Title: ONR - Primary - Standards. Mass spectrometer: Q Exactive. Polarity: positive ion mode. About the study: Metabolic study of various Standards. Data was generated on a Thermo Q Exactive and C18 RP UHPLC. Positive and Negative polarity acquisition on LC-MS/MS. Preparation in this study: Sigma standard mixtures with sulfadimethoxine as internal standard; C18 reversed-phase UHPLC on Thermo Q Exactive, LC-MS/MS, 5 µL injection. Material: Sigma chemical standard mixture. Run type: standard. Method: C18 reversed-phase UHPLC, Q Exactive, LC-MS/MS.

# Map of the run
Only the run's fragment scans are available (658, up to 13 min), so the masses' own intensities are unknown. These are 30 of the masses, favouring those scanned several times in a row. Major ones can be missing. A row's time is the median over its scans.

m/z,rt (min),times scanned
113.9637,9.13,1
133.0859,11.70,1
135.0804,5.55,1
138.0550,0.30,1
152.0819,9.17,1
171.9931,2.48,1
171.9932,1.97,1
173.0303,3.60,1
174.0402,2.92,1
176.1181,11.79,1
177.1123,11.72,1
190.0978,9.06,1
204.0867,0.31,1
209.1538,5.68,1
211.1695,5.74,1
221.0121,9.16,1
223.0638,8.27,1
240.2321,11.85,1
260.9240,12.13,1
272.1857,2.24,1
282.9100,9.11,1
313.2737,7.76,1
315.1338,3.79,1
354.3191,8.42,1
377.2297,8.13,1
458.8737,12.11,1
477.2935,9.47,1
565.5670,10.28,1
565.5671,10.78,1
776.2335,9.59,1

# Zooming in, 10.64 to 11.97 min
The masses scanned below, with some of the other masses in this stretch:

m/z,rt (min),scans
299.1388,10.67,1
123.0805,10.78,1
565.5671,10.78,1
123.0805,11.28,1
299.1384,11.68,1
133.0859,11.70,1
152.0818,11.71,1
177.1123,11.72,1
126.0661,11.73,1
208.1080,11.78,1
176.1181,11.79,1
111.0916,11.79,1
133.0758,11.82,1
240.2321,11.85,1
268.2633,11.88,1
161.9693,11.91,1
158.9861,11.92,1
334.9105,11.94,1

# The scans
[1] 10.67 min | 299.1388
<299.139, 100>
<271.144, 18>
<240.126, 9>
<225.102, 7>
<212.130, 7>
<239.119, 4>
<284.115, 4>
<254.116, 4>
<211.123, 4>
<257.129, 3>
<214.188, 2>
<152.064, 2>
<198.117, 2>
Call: Losses from the precursor: CO to 271.144, C2H2O to 257.129. Tentative formulas, best first: C17H19N2O3+ 0.74. The first would be C17H18N2O3 as [M+H]+. Assuming C17H19N2O3+: assigned ions: 271.144 C16H19N2O2+, 257.129 C15H17N2O2+, 239.119 C15H15N2O+, 225.102 C14H13N2O+, 211.123 C14H15N2+. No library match.

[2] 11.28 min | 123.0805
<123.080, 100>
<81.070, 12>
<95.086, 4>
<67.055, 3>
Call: Likely formula C8H10O ([M+H]+, ion C8H11O+). (p = 0.96).
Possible structures for C8H10O [M+H]+ (probability):
  4-Ethylphenol, CCc1ccc(O)cc1: 0.18
  2-Phenylethanol, OCCc1ccccc1: 0.04
  2-Ethylphenol, CCc1ccccc1O: 0.03
  2-Methylbenzyl alcohol, Cc1ccccc1CO: 0.03
  other: 0.72
Peak formulas, by exact mass:
  67.055: C5H7+ (C3H4O lost)
  81.070: C6H9+ (C2H2O lost)
  95.086: C7H11+ (CO lost)
  123.080: precursor

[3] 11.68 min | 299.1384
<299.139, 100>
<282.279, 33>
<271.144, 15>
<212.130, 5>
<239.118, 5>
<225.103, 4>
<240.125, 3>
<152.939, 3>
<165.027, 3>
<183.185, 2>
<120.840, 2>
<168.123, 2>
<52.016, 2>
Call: Losses from the precursor: CO to 271.144, C2H4O2 to 239.118. Formula: undetermined. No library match.

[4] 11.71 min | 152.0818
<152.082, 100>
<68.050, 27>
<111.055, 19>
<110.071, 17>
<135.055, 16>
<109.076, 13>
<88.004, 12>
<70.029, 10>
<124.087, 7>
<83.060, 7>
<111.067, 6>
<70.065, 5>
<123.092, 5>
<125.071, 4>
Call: Tentative composition C7H10N3O+. (p = 0.72).
Peak formulas, by exact mass:
  68.050: C4H6N+ (C3H4N2O lost)
  70.029: C3H4NO+ (C4H6N2 lost)
  70.065: C4H8N+ (C3H2N2O lost)
  83.060: C4H7N2+ (C3H3NO lost)
  109.076: C6H9N2+ (HNCO lost)
  110.071: C5H8N3+ (C2H2O lost)
  111.055: C5H7N2O+ (C2H3N lost)
  124.087: C6H10N3+ (CO lost)
  125.071: C6H9N2O+ (HCN lost)
  135.055: C7H7N2O+ (NH3 lost)
  152.082: precursor

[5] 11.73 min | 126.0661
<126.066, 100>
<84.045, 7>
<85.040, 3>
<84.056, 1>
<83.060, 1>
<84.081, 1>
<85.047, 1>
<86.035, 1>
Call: Composition C5H8N3O+; not identified further. (p = 1.00). Likely class: Diazines.
Peak formulas, by exact mass:
  83.060: C4H7N2+ (HNCO lost)
  84.045: C4H6NO+ (CH2N2 lost)
  84.056: C3H6N3+ (C2H2O lost)
  85.040: C3H5N2O+ (C2H3N lost)
  126.066: precursor

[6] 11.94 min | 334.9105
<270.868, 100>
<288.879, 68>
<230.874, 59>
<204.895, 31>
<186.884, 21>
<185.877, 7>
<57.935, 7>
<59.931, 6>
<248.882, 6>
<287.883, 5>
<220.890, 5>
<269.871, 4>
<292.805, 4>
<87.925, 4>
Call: Likely inorganic or metal-containing ion. (p = 0.80)

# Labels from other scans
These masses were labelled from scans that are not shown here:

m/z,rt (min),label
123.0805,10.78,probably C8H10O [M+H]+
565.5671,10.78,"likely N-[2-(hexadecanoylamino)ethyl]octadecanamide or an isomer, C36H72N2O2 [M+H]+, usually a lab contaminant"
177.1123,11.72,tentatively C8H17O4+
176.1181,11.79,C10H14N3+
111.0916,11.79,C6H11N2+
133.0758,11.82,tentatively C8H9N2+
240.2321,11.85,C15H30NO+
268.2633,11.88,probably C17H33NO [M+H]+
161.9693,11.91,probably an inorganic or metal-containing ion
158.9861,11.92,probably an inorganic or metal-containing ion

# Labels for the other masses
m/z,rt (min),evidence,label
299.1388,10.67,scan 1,unknown
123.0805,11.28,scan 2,probably C8H10O [M+H]+
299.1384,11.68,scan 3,unknown
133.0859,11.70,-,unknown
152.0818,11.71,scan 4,tentatively C7H10N3O+
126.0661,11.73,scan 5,C5H8N3O+
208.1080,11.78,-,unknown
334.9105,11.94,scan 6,probably an inorganic or metal-containing ion